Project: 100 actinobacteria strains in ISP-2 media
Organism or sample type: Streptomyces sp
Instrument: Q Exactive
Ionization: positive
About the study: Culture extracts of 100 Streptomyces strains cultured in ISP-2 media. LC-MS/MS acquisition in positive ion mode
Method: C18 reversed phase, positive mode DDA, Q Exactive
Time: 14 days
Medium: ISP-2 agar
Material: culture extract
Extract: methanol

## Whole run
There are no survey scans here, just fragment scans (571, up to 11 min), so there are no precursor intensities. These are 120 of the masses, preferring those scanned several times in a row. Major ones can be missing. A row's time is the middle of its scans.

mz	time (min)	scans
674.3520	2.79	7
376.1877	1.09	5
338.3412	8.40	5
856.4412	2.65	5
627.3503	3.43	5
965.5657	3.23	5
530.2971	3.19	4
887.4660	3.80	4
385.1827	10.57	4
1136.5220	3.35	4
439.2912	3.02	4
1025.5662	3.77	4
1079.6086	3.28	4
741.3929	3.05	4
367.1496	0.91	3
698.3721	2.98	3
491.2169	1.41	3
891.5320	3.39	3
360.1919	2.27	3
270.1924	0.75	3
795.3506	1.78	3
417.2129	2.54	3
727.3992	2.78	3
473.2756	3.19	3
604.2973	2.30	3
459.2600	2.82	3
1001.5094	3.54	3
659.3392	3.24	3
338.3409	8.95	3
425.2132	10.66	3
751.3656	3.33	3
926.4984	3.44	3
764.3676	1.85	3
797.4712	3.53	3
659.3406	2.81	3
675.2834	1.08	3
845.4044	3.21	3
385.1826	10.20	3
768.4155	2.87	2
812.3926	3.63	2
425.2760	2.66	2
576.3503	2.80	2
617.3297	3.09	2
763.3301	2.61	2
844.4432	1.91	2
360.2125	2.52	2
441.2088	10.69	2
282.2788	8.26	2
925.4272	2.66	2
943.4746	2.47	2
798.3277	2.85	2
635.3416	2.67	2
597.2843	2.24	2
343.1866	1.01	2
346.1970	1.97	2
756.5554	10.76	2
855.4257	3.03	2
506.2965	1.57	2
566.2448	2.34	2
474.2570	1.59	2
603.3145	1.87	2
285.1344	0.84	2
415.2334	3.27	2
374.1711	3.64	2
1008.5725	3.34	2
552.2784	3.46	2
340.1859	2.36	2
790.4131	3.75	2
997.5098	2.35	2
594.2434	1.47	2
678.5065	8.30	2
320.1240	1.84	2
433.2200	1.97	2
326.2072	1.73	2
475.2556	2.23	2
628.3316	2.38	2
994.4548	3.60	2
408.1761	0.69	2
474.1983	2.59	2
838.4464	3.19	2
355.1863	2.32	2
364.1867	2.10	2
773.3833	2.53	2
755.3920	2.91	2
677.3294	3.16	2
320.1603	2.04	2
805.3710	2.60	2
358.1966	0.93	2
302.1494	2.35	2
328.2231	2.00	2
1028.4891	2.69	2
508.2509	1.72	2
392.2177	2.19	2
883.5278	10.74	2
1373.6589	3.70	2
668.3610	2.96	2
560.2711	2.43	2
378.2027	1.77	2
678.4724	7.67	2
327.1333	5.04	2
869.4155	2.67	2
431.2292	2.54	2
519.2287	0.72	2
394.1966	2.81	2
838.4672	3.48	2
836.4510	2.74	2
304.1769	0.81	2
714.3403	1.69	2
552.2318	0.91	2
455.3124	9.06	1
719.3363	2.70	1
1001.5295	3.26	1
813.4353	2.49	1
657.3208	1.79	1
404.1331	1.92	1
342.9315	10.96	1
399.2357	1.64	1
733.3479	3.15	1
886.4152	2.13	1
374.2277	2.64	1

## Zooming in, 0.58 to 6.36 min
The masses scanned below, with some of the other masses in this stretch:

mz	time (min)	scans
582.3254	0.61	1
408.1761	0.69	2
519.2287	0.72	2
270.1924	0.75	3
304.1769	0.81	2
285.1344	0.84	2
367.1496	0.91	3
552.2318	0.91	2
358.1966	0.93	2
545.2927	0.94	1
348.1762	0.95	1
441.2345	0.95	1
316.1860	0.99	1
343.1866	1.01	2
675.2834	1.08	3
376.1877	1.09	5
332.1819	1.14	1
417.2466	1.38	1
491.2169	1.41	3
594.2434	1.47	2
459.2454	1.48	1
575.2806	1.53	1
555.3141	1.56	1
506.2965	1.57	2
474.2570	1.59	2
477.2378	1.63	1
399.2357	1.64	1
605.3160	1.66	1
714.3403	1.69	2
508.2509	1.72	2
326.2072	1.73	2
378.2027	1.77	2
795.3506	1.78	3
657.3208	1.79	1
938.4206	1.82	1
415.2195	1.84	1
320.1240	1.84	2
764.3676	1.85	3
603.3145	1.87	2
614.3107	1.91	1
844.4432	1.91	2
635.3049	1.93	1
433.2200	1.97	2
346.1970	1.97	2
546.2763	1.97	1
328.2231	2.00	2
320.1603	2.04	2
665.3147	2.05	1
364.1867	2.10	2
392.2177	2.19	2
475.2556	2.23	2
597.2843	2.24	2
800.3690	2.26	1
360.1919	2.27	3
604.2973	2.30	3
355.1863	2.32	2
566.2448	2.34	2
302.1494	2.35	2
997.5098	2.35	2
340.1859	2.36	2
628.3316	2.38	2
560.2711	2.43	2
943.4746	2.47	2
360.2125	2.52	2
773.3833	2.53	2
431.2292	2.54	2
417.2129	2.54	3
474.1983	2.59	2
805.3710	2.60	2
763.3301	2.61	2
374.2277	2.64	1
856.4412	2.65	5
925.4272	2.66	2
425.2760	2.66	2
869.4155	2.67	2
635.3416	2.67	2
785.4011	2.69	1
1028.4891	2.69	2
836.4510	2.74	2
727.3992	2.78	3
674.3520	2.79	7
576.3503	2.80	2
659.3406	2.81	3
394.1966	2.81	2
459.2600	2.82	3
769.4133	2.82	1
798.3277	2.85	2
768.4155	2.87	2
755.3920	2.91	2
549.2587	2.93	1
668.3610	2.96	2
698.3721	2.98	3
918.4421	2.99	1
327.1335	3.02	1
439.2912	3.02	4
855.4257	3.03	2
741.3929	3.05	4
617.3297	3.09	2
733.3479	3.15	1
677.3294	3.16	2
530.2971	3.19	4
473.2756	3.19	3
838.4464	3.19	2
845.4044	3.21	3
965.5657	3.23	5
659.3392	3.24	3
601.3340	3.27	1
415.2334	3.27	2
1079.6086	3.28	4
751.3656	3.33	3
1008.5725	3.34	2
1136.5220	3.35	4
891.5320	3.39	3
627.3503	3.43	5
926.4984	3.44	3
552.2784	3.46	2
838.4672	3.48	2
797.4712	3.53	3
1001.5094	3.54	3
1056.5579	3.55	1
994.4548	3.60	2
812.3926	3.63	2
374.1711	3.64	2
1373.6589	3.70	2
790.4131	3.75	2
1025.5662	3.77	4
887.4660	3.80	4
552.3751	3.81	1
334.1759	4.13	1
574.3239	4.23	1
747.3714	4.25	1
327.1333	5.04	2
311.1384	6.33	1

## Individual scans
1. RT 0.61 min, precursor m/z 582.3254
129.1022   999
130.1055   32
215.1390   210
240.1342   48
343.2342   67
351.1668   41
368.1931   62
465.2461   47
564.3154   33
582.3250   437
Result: Peaks explained: 368.1931 C16H26N5O5+, 343.2342 C16H31N4O4+, 240.1342 C11H18N3O3+, 215.1390 C10H19N2O3+. C26H44N7O8+; most likely C26H43N7O8 as [M+H]+. No structure assigned. (p = 0.96)

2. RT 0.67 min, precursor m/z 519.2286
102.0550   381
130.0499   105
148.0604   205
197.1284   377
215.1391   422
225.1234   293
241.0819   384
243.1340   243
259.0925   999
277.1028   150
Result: Assigned product ions: 259.0925 C10H15N2O6+, 215.1391 C10H19N2O3+. C21H35N4O11+; most likely C21H34N4O11 as [M+H]+. No structure assigned. (p = 0.97). Class: Polypeptides.
Ranked candidates for C21H34N4O11 [M+H]+: CC(C)CC(NC(=O)C(N)CCC(=O)O)C(=O)NC(CCC(=O)O)C(=O)NC(CCC(=O)O)C(=O)O (in silico) (0.15); not listed (0.85)

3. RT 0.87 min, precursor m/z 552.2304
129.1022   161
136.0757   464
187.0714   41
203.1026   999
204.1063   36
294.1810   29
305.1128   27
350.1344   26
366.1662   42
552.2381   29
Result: Assigned ions: 366.1662 C17H24N3O6+, 203.1026 C8H15N2O4+, 187.0714 C7H11N2O4+, 136.0757 C8H10NO+. Tentatively CC(NC(=O)C(N)CC(=O)O)C(=O)NC(Cc1ccc(O)cc1)C(=O)N1CCCC1C(=O)NC(CO)C(=O)O or a related isomer (C24H33N5O10, [M+H]+). (p = 0.54)

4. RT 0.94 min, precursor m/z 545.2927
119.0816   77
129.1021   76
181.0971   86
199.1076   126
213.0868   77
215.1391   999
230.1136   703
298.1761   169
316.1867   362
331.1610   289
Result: Peaks explained: 331.1610 C13H23N4O6+, 316.1867 C14H26N3O5+, 298.1761 C14H24N3O4+, 230.1136 C9H16N3O4+, 215.1391 C10H19N2O3+, 199.1076 C9H15N2O3+. C23H41N6O9+; most likely C23H40N6O9 as [M+H]+. No structure assigned. (p = 0.98). Class: Carboxylic acids and derivatives.
Ranked candidates for C23H40N6O9 [M+H]+: CC(C)C(NC(=O)C1CCCN1C(=O)C(NC(=O)C(CCC(N)=O)NC(=O)C(N)C(C)O)C(C)O)C(=O)O (in silico) (0.22); not listed (0.78)

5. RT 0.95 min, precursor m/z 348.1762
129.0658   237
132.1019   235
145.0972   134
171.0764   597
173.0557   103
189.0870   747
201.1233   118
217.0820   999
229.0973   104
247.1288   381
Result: C14H26N3O7+; most likely C14H25N3O7 as [M+H]+. No structure assigned. (p = 0.96)

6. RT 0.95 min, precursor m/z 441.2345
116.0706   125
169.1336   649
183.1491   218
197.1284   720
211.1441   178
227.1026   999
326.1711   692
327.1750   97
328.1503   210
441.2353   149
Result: Fragment formulas: 227.1026 C10H15N2O4+, 197.1284 C10H17N2O2+. C20H33N4O7+; most likely C20H32N4O7 as [M+H]+. No structure assigned. (p = 0.95). Class: Polypeptides.
Ranked candidates for C20H32N4O7 [M+H]+: CC(C)C(NC(=O)C1CCCN1)C(=O)NC(CCC(=O)O)C(=O)N1CCCC1C(=O)O (in silico) (0.22); not listed (0.78)

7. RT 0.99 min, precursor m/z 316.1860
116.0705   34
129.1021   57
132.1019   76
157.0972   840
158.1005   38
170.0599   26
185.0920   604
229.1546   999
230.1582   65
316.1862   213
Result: Peaks explained: 229.1546 C11H21N2O3+, 185.0920 C8H13N2O3+, 157.0972 C7H13N2O2+. The ion is C14H26N3O5+. (p = 1.00)

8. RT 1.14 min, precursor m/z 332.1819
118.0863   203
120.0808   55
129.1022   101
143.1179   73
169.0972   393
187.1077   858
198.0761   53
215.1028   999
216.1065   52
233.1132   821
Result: Assigned ions: 215.1028 C9H15N2O4+, 187.1077 C8H15N2O3+. C14H26N3O6+; most likely C14H25N3O6 as [M+H]+. No structure assigned. (p = 0.98)

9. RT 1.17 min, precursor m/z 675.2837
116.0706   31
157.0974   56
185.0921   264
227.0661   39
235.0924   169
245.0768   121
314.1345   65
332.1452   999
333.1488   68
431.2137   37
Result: Assigned product ions: 314.1345 C13H20N3O6+, 235.0924 C8H15N2O6+, 185.0921 C8H13N2O3+. C27H43N6O14+; most likely C27H42N6O14 as [M+H]+. No structure assigned. (p = 0.99) Class: Polypeptides.

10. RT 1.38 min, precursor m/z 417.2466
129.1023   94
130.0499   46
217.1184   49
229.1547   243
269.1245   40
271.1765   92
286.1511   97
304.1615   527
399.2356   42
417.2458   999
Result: Fragments: 304.1615 C11H22N5O5+, 286.1511 C11H20N5O4+, 229.1547 C11H21N2O3+. Best ion formula, uncertain: C17H33N6O6+. (p = 0.76)

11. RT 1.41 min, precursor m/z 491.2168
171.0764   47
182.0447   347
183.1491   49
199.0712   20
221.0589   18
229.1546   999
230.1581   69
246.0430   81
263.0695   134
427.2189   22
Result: Fragment formulas: 229.1546 C11H21N2O3+, 182.0447 C8H8NO4+. The ion is C20H35N4O8S+. (p = 1.00) Class: Polypeptides.

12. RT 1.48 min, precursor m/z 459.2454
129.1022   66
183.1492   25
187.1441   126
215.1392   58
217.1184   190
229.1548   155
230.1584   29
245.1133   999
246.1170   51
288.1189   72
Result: Fragments: 245.1133 C10H17N2O5+, 217.1184 C9H17N2O4+. C20H35N4O8+; most likely C20H34N4O8 as [M+H]+. No structure assigned. (p = 0.97) Class: Polypeptides.

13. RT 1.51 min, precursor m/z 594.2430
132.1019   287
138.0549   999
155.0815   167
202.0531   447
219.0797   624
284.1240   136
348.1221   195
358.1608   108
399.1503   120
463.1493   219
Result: C23H40N5O11S+; most likely C23H39N5O11S as [M+H]+. No structure assigned. (p = 0.93)

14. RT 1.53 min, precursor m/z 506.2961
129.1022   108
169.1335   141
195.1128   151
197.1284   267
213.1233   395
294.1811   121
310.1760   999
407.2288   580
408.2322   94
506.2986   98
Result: Fragment formulas: 407.2288 C20H31N4O5+, 310.1760 C15H24N3O4+. C25H40N5O6+; most likely C25H39N5O6 as [M+H]+. No structure assigned. (p = 0.99).
Ranked candidates for C25H39N5O6 [M+H]+: CC(C)C(N)C(=O)N1CCCC1C(=O)N1CCCC1C(=O)N1CCCC1C(=O)N1CCCC1C(=O)O (in silico) (0.20); not listed (0.80)

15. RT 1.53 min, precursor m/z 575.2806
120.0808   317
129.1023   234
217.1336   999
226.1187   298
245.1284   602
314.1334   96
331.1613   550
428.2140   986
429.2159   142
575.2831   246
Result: Fragment formulas: 428.2140 C18H30N5O7+, 331.1613 C13H23N4O6+, 245.1284 C14H17N2O2+, 217.1336 C13H17N2O+. [M+H]+ of C27H38N6O8; probably NC(=O)CCC(NC(=O)C1CCCN1C(=O)C1CCCN1C(=O)C(N)Cc1ccccc1)C(=O)NC(CO)C(=O)O or a near isomer. (p = 0.75) Class: Polypeptides.

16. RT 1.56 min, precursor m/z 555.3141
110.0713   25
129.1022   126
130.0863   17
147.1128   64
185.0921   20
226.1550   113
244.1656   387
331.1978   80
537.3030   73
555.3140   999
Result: Losses from the precursor: H2O to 537.3030. Ranked ion formulas (unconfirmed): C25H43N6O8+, score 0.63. The first would be C25H42N6O8 as [M+H]+. Under C25H43N6O8+: peaks explained: 331.1978 C14H27N4O5+, 244.1656 C11H22N3O3+, 226.1550 C11H20N3O2+. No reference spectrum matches.

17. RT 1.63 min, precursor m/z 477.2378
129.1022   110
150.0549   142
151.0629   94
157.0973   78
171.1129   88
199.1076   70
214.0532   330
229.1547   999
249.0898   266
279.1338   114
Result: Fragments: 229.1547 C11H21N2O3+, 214.0532 C9H12NO3S+. C20H37N4O7S+; most likely C20H36N4O7S as [M+H]+. No structure assigned. (p = 0.89). Class: Polypeptides.
Ranked candidates for C20H36N4O7S [M+H]+: CCC(C)C(NC(=O)C1CCCN1C(=O)C(CCS(C)=O)NC(=O)C(N)C(C)O)C(=O)O (in silico) (0.08); CC(C)CC(NC(=O)C1CCCN1C(=O)C(CCS(C)=O)NC(=O)C(N)C(C)O)C(=O)O (in silico) (0.03); not listed (0.89)

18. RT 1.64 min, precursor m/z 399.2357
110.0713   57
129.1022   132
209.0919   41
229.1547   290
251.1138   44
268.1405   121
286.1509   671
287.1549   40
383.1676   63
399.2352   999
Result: Peaks explained: 286.1509 C11H20N5O4+, 268.1405 C11H18N5O3+, 229.1547 C11H21N2O3+, 110.0713 C5H8N3+. Best ion formula, uncertain: C17H31N6O5+. (p = 0.64)

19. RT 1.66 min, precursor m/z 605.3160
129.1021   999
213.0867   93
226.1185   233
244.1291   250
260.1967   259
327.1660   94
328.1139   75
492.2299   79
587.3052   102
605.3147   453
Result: Peaks explained: 587.3052 C25H43N6O10+, 260.1967 C12H26N3O3+, 244.1291 C10H18N3O4+, 226.1185 C10H16N3O3+. C25H45N6O11+; most likely C25H44N6O11 as [M+H]+. No structure assigned. (p = 0.93)

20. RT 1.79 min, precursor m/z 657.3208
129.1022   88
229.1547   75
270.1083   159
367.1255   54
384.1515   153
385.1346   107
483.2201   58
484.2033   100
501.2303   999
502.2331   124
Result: Peaks explained: 270.1083 C11H16N3O5+, 229.1547 C11H21N2O3+. Best ion formula, uncertain: C30H46N6NaO9+. (p = 0.54)

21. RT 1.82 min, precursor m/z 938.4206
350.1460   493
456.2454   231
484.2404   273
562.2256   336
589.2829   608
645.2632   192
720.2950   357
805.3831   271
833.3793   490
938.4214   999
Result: No formula scored well. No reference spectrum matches.

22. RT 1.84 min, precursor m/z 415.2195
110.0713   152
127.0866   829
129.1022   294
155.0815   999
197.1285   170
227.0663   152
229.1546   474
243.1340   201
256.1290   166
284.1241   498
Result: Peaks explained: 284.1241 C12H18N3O5+, 155.0815 C7H11N2O2+, 127.0866 C6H11N2O+. C18H31N4O7+; most likely C18H30N4O7 as [M+H]+. No structure assigned. (p = 0.99)

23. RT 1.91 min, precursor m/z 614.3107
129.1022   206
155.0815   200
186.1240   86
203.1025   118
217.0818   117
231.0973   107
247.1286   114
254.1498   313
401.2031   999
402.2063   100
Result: Low-mass fragments fit 155.0815 C7H11N2O2+. No formula scored well. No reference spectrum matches.

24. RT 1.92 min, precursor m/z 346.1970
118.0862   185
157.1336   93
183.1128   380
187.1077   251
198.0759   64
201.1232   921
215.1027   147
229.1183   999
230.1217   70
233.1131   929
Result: Assigned ions: 233.1131 C9H17N2O5+, 229.1183 C10H17N2O4+, 201.1232 C9H17N2O3+, 183.1128 C9H15N2O2+. C15H28N3O6+; most likely C15H27N3O6 as [M+H]+. No structure assigned. (p = 1.00)

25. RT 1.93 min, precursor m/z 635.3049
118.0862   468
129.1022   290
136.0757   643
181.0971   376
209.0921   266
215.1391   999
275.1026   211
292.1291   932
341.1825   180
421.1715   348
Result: Assigned ions: 292.1291 C14H18N3O4+, 215.1391 C10H19N2O3+, 136.0757 C8H10NO+. C29H43N6O10+; most likely C29H42N6O10 as [M+H]+. No structure assigned. (p = 0.97). Class: Carboxylic acids and derivatives.
Ranked candidates for C29H42N6O10 [M+H]+: CC(C)C(NC(=O)C1CCCN1C(=O)C(CCC(=O)O)NC(=O)C(CCC(N)=O)NC(=O)C(N)Cc1ccc(O)cc1)C(=O)O (in silico) (0.23); not listed (0.77)

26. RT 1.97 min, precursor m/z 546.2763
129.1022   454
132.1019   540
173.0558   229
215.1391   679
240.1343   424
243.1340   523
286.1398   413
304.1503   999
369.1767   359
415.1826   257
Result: Peaks explained: 304.1503 C12H22N3O6+, 286.1398 C12H20N3O5+, 243.1340 C11H19N2O4+, 240.1343 C11H18N3O3+, 215.1391 C10H19N2O3+, 132.1019 C6H14NO2+. C23H40N5O10+; most likely C23H39N5O10 as [M+H]+. No structure assigned. (p = 1.00)

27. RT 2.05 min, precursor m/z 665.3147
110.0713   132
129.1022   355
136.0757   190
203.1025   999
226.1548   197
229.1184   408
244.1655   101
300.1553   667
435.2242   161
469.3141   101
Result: C30H45N6O11+; most likely C30H44N6O11 as [M+H]+. No structure assigned. (p = 0.90). Class: Polypeptides. This scan alone may not settle the call.
Ranked candidates for C30H44N6O11 [M+H]+: CC(C)CC(N)C(=O)NC(CC(=O)O)C(=O)NC(C)C(=O)NC(Cc1ccc(O)cc1)C(=O)N1CCCC1C(=O)NC(CO)C(=O)O (in silico) (0.14); not listed (0.86)

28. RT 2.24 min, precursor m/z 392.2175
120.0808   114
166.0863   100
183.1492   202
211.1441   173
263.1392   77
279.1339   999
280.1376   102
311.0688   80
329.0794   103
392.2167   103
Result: Tentatively Ile-Pro-Tyr, CCC(C)C(N)C(=O)N1CCCC1C(=O)NC(Cc1ccc(O)cc1)C(=O)O or a related isomer (C20H29N3O5, [M+H]+). (p = 0.51)

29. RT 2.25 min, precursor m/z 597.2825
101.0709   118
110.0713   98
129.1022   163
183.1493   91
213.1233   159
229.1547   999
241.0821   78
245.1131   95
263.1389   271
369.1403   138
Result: Low-mass fragments fit 101.0709 C4H9N2O+. No formula scored well. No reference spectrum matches.

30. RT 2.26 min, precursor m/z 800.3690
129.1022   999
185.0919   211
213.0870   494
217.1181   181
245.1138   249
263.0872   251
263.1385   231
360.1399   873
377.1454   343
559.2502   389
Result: No formula scored well. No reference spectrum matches.

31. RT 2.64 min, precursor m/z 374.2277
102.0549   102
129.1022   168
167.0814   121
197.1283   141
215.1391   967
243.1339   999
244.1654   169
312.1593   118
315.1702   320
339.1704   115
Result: Assigned ions: 244.1654 C11H22N3O3+, 243.1339 C11H19N2O4+, 215.1391 C10H19N2O3+, 197.1283 C10H17N2O2+. C17H32N3O6+; most likely C17H31N3O6 as [M+H]+. No structure assigned. (p = 0.79).
Ranked candidates for C17H31N3O6 [M+H]+: Glu-Leu-Leu, CC(C)CC(NC(=O)C(CC(C)C)NC(=O)C(N)CCC(=O)O)C(=O)O (0.10); Glu-Ile-Leu, CCC(C)C(NC(=O)C(N)CCC(=O)O)C(=O)NC(CC(C)C)C(=O)O (0.08); Ile-Glu-Ile, CCC(C)C(N)C(=O)NC(CCC(=O)O)C(=O)NC(C(=O)O)C(C)CC (0.07); Leu-Glu-Leu, CC(C)CC(N)C(=O)NC(CCC(=O)O)C(=O)NC(CC(C)C)C(=O)O (0.06); not listed (0.69)

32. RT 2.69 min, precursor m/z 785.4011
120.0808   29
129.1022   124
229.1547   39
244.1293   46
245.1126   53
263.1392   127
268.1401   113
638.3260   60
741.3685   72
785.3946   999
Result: Comes out with scan 31, and the two masses fit one molecule, C17H31N3O6, as [M+H]+ there and [2M+K]+ here. From this scan alone: Fragments: 263.1392 C14H19N2O3+, 229.1547 C11H21N2O3+. Best ion formula, uncertain: C39H54N8NaO8+. (p = 0.56)

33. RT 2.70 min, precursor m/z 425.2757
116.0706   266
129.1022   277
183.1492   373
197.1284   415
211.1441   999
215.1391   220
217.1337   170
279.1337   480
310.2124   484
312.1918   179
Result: C21H37N4O5+; most likely C21H36N4O5 as [M+H]+. No structure assigned. This scan alone may not settle the call. (p = 0.87)

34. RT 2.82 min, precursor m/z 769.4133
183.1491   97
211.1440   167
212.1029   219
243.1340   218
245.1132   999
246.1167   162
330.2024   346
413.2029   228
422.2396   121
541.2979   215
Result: C34H57N8O12+; most likely C34H56N8O12 as [M+H]+. No structure assigned. This scan alone may not settle the call. (p = 0.71)

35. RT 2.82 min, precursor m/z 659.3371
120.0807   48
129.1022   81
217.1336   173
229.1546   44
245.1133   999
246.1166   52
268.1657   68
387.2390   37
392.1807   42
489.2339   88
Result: Assigned product ions: 489.2339 C24H33N4O7+, 392.1807 C19H26N3O6+, 268.1657 C13H22N3O3+, 229.1546 C11H21N2O3+, 217.1336 C13H17N2O+. [M+H]+ of C32H46N6O9; probably CC(NC(=O)C(N)C(C)C)C(=O)N1CCCC1C(=O)NC(Cc1ccccc1)C(=O)N1CCCC1C(=O)NC(CCC(=O)O)C(=O)O or a near isomer. (p = 0.77) Class: Carboxylic acids and derivatives.

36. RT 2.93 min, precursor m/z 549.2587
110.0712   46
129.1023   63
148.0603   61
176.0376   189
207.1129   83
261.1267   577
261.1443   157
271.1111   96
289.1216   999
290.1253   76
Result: Ranked ion formulas (unconfirmed): C23H41N4O9S+, score 0.21. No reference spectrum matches.

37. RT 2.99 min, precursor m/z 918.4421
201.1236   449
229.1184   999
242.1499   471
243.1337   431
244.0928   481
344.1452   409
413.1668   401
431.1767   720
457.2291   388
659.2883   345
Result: No formula scored well. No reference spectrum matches.

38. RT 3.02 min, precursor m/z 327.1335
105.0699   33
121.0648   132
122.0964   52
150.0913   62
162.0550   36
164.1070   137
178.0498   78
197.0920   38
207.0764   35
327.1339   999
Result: Assigned ions: 178.0498 C9H8NO3+, 164.1070 C10H14NO+, 121.0648 C8H9O+. Best ion formula, uncertain: C18H19N2O4+. (p = 0.66)

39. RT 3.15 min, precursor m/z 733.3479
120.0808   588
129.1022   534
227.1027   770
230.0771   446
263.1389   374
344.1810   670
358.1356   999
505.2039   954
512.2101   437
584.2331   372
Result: No formula scored well. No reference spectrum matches.

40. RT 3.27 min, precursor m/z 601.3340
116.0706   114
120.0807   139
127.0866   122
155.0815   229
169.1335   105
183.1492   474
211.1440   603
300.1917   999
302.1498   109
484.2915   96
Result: C30H45N6O7+; most likely C30H44N6O7 as [M+H]+. No structure assigned. This scan alone may not settle the call. (p = 0.75)

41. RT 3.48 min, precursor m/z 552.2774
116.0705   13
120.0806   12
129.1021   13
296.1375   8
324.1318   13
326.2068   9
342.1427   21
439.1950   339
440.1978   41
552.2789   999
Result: C27H39N5NaO6+; most likely C27H39N5O6 as [M+Na]+. No structure assigned. (p = 0.98). Class: Polypeptides.
Ranked candidates for C27H39N5O6 [M+Na]+: CCC(C)C(NC(=O)C1CCCN1C(=O)C(Cc1ccccc1)NC(=O)C1CCCN1C(=O)CN)C(=O)O (0.48); CC(C)CC(NC(=O)C1CCCN1C(=O)C(Cc1ccccc1)NC(=O)C1CCCN1C(=O)CN)C(=O)O (0.11); not listed (0.41)

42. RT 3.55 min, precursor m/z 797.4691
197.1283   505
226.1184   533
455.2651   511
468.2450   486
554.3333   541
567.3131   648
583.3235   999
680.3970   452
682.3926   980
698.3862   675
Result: No formula scored well. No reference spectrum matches.

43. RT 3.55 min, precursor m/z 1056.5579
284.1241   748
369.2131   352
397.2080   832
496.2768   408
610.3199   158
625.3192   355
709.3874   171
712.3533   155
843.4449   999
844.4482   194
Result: C46H78N11O17+; most likely C46H77N11O17 as [M+H]+. No structure assigned. (p = 0.80)

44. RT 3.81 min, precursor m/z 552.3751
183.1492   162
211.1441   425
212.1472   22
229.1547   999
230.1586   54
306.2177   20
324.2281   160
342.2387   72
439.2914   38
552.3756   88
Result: Fragment formulas: 229.1547 C11H21N2O3+, 211.1441 C11H19N2O2+, 183.1492 C10H19N2O+. C28H50N5O6+; most likely C28H49N5O6 as [M+H]+. No structure assigned. (p = 0.98).
Ranked candidates for C28H49N5O6 [M+H]+: CC(C)CC(N)C(=O)N1CCCC1C(=O)NC(CC(C)C)C(=O)N1CCCC1C(=O)NC(CC(C)C)C(=O)O (0.33); CCC(C)C(N)C(=O)N1CCCC1C(=O)NC(C(=O)N1CCCC1C(=O)NC(C(=O)O)C(C)CC)C(C)CC (in silico) (0.10); not listed (0.57)

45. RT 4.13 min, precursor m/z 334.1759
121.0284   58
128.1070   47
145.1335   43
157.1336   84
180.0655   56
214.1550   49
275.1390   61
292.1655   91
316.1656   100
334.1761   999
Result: Assigned ions: 316.1656 C17H22N3O3+, 292.1655 C15H22N3O3+. C17H24N3O4+; most likely C17H23N3O4 as [M+H]+. No structure assigned. (p = 0.98).
Ranked candidates for C17H23N3O4 [M+H]+: CC(=O)NCCCCCNC(=O)C1COC(c2ccccc2O)=N1 (in silico) (0.10); not listed (0.90)

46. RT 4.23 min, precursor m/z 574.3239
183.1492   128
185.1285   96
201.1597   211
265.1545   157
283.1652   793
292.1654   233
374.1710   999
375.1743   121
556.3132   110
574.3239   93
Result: Losses from the precursor: H2O to 556.3132. No formula scored well. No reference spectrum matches.

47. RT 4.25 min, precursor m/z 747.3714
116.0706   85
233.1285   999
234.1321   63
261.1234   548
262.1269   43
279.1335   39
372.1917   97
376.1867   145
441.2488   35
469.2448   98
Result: Assigned product ions: 376.1867 C19H26N3O5+, 372.1917 C20H26N3O4+, 261.1234 C14H17N2O3+, 233.1285 C13H17N2O2+, 116.0706 C5H10NO2+. C39H51N6O9+; most likely C39H50N6O9 as [M+H]+. No structure assigned. (p = 0.96) Class: Polypeptides.

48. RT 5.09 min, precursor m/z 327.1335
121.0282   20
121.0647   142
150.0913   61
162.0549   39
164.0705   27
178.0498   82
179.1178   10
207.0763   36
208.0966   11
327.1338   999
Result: C18H19N2O4+; most likely C18H18N2O4 as [M+H]+. No structure assigned. (p = 0.86)

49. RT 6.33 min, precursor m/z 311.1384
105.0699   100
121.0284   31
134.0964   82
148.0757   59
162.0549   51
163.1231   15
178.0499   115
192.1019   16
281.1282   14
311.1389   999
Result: Losses from the precursor: CH2O to 281.1282. Peaks explained: 178.0499 C9H8NO3+, 134.0964 C9H12N+, 105.0699 C8H9+. C18H19N2O3+; most likely C18H18N2O3 as [M+H]+. No structure assigned. (p = 0.71).
Ranked candidates for C18H18N2O3 [M+H]+: 7-Methoxycyclopeptin, COc1ccc2c(c1)C(=O)N(C)C(Cc1ccccc1)C(=O)N2 (0.14); not listed (0.86)

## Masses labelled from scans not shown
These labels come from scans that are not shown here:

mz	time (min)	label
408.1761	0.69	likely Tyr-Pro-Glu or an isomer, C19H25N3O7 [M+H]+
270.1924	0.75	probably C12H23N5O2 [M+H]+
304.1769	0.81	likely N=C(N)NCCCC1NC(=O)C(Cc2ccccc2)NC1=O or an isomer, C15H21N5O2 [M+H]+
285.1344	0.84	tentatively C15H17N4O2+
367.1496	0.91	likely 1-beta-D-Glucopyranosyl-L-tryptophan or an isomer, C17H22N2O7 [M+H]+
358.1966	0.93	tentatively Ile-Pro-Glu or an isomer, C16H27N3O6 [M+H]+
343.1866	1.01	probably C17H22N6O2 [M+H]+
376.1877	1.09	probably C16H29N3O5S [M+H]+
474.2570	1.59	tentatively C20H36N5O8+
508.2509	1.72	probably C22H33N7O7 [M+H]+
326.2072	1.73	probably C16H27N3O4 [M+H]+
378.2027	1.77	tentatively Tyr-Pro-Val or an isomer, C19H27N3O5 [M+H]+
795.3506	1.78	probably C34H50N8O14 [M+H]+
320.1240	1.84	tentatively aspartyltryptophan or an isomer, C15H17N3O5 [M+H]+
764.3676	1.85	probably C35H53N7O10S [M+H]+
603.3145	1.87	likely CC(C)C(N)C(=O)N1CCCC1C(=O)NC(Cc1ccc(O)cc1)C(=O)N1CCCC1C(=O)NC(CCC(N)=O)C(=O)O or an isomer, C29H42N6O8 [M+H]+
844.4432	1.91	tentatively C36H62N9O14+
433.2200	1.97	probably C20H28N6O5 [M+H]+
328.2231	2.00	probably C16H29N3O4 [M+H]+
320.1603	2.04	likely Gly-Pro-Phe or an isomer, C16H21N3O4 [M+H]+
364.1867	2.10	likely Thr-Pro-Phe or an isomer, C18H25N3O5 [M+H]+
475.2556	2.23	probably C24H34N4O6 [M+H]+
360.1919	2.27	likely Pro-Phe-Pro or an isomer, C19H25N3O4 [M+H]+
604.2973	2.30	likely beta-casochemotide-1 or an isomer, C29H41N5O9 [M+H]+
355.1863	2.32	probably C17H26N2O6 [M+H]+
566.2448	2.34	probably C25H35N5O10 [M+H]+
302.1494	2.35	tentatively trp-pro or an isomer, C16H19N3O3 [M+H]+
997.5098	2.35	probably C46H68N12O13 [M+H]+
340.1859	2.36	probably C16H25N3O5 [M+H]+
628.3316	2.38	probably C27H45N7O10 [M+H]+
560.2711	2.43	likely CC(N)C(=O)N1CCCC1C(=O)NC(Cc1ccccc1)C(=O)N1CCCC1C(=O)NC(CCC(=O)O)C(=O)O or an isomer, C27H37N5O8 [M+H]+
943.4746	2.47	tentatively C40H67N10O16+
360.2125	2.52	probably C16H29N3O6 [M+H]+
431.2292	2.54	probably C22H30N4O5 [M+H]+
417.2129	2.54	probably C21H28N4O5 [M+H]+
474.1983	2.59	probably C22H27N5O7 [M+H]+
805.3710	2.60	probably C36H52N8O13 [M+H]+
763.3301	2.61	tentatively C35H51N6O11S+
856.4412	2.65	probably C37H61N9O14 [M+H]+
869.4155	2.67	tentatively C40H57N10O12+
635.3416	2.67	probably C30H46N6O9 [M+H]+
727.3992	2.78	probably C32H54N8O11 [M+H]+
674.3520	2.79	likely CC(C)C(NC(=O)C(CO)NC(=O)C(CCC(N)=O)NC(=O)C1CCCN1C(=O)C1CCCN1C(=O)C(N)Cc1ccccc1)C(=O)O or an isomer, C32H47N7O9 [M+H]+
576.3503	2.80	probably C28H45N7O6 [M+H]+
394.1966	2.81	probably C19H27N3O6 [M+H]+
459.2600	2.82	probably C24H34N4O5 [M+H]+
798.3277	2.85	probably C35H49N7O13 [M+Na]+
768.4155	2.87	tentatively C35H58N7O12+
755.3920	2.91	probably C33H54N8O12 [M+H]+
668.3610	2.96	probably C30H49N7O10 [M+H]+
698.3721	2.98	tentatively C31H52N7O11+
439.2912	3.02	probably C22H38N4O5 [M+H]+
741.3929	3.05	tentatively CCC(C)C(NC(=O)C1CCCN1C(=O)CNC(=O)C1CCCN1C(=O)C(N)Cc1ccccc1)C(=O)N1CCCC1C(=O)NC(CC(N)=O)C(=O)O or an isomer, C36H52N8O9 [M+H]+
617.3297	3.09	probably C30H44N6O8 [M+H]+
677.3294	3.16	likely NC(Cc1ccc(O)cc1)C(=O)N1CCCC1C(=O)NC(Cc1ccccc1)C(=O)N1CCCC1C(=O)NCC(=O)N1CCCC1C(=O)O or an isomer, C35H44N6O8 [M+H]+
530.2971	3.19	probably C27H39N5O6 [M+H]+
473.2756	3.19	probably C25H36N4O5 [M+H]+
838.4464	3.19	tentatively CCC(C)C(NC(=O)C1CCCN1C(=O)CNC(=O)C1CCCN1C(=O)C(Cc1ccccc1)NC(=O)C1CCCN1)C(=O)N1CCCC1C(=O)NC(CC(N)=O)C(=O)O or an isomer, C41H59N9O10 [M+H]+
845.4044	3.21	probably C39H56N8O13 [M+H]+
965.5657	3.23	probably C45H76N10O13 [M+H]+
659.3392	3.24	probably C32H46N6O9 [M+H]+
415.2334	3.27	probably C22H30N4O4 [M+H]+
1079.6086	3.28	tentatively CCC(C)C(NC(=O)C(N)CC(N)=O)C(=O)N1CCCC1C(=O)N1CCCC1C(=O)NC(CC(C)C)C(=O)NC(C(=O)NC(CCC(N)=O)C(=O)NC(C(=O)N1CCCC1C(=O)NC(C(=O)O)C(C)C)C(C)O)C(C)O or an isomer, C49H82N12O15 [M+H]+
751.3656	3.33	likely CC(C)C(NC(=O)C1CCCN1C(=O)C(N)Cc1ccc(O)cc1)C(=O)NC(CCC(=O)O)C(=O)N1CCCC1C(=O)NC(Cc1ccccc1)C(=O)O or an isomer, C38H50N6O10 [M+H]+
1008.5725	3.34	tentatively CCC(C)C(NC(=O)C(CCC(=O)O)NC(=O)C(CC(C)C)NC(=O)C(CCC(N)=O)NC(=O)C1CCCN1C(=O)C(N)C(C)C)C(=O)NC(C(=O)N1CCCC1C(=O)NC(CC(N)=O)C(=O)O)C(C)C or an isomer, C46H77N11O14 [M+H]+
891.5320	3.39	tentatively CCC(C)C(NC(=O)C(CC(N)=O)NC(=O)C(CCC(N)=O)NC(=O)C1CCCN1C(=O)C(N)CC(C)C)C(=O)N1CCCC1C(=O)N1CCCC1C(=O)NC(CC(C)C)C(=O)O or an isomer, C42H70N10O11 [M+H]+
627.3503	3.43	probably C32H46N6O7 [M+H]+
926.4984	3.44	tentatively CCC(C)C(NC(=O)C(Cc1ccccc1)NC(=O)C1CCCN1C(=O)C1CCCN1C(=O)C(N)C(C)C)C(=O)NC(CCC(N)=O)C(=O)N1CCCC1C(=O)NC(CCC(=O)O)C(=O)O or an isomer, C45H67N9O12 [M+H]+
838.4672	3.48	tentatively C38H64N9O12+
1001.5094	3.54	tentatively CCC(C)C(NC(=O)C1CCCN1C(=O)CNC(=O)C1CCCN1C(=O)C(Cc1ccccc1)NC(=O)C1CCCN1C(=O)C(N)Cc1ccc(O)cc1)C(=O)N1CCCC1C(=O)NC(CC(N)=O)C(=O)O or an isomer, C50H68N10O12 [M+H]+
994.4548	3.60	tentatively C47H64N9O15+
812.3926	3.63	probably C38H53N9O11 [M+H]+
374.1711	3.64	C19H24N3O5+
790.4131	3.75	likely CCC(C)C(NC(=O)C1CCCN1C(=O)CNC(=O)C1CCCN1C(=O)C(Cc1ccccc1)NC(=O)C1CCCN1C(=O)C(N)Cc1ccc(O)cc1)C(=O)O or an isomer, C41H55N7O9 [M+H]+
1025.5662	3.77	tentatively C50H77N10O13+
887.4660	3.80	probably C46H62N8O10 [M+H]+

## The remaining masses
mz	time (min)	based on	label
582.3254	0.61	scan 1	probably C26H43N7O8 [M+H]+
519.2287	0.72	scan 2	probably C21H34N4O11 [M+H]+
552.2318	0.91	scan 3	tentatively CC(NC(=O)C(N)CC(=O)O)C(=O)NC(Cc1ccc(O)cc1)C(=O)N1CCCC1C(=O)NC(CO)C(=O)O or an isomer, C24H33N5O10 [M+H]+
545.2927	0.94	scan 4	probably C23H40N6O9 [M+H]+
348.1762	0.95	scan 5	probably C14H25N3O7 [M+H]+
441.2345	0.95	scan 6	probably C20H32N4O7 [M+H]+
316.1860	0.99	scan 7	C14H26N3O5+
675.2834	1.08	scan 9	probably C27H42N6O14 [M+H]+
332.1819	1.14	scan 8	probably C14H25N3O6 [M+H]+
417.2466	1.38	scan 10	tentatively C17H33N6O6+
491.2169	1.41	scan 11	C20H35N4O8S+
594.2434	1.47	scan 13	probably C23H39N5O11S [M+H]+
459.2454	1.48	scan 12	probably C20H34N4O8 [M+H]+
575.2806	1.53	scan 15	likely NC(=O)CCC(NC(=O)C1CCCN1C(=O)C1CCCN1C(=O)C(N)Cc1ccccc1)C(=O)NC(CO)C(=O)O or an isomer, C27H38N6O8 [M+H]+
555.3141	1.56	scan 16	unassigned
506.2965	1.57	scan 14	probably C25H39N5O6 [M+H]+
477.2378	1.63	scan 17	probably C20H36N4O7S [M+H]+
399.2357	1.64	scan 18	tentatively C17H31N6O5+
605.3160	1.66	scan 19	probably C25H44N6O11 [M+H]+
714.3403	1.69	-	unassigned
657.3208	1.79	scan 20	tentatively C30H46N6NaO9+
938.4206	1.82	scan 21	unassigned
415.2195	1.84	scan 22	probably C18H30N4O7 [M+H]+
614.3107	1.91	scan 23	unassigned
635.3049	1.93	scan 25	probably C29H42N6O10 [M+H]+
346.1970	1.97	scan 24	probably C15H27N3O6 [M+H]+
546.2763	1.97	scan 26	probably C23H39N5O10 [M+H]+
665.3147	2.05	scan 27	probably C30H44N6O11 [M+H]+
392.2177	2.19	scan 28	tentatively Ile-Pro-Tyr or an isomer, C20H29N3O5 [M+H]+
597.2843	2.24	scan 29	unassigned
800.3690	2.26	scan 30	unassigned
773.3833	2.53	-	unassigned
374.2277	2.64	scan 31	probably C17H31N3O6 [M+H]+
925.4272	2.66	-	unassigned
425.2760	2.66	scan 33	probably C21H36N4O5 [M+H]+
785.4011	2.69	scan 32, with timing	tentatively C39H54N8NaO8+, though it may just be [2M+K]+ of the molecule that gives 374.2277 (C17H31N3O6)
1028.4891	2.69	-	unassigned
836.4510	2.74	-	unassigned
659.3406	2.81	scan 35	likely CC(NC(=O)C(N)C(C)C)C(=O)N1CCCC1C(=O)NC(Cc1ccccc1)C(=O)N1CCCC1C(=O)NC(CCC(=O)O)C(=O)O or an isomer, C32H46N6O9 [M+H]+
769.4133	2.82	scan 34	probably C34H56N8O12 [M+H]+
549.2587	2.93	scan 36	unassigned
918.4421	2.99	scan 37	unassigned
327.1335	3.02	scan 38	tentatively C18H19N2O4+
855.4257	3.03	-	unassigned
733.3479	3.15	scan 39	unassigned
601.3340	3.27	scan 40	probably C30H44N6O7 [M+H]+
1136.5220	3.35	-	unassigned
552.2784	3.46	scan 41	probably C27H39N5O6 [M+Na]+
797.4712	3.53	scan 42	unassigned
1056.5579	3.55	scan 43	probably C46H77N11O17 [M+H]+
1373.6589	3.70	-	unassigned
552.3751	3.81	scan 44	probably C28H49N5O6 [M+H]+
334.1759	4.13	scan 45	probably C17H23N3O4 [M+H]+
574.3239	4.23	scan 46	unassigned
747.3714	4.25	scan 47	probably C39H50N6O9 [M+H]+
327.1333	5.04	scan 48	probably C18H18N2O4 [M+H]+
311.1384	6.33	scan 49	probably C18H18N2O3 [M+H]+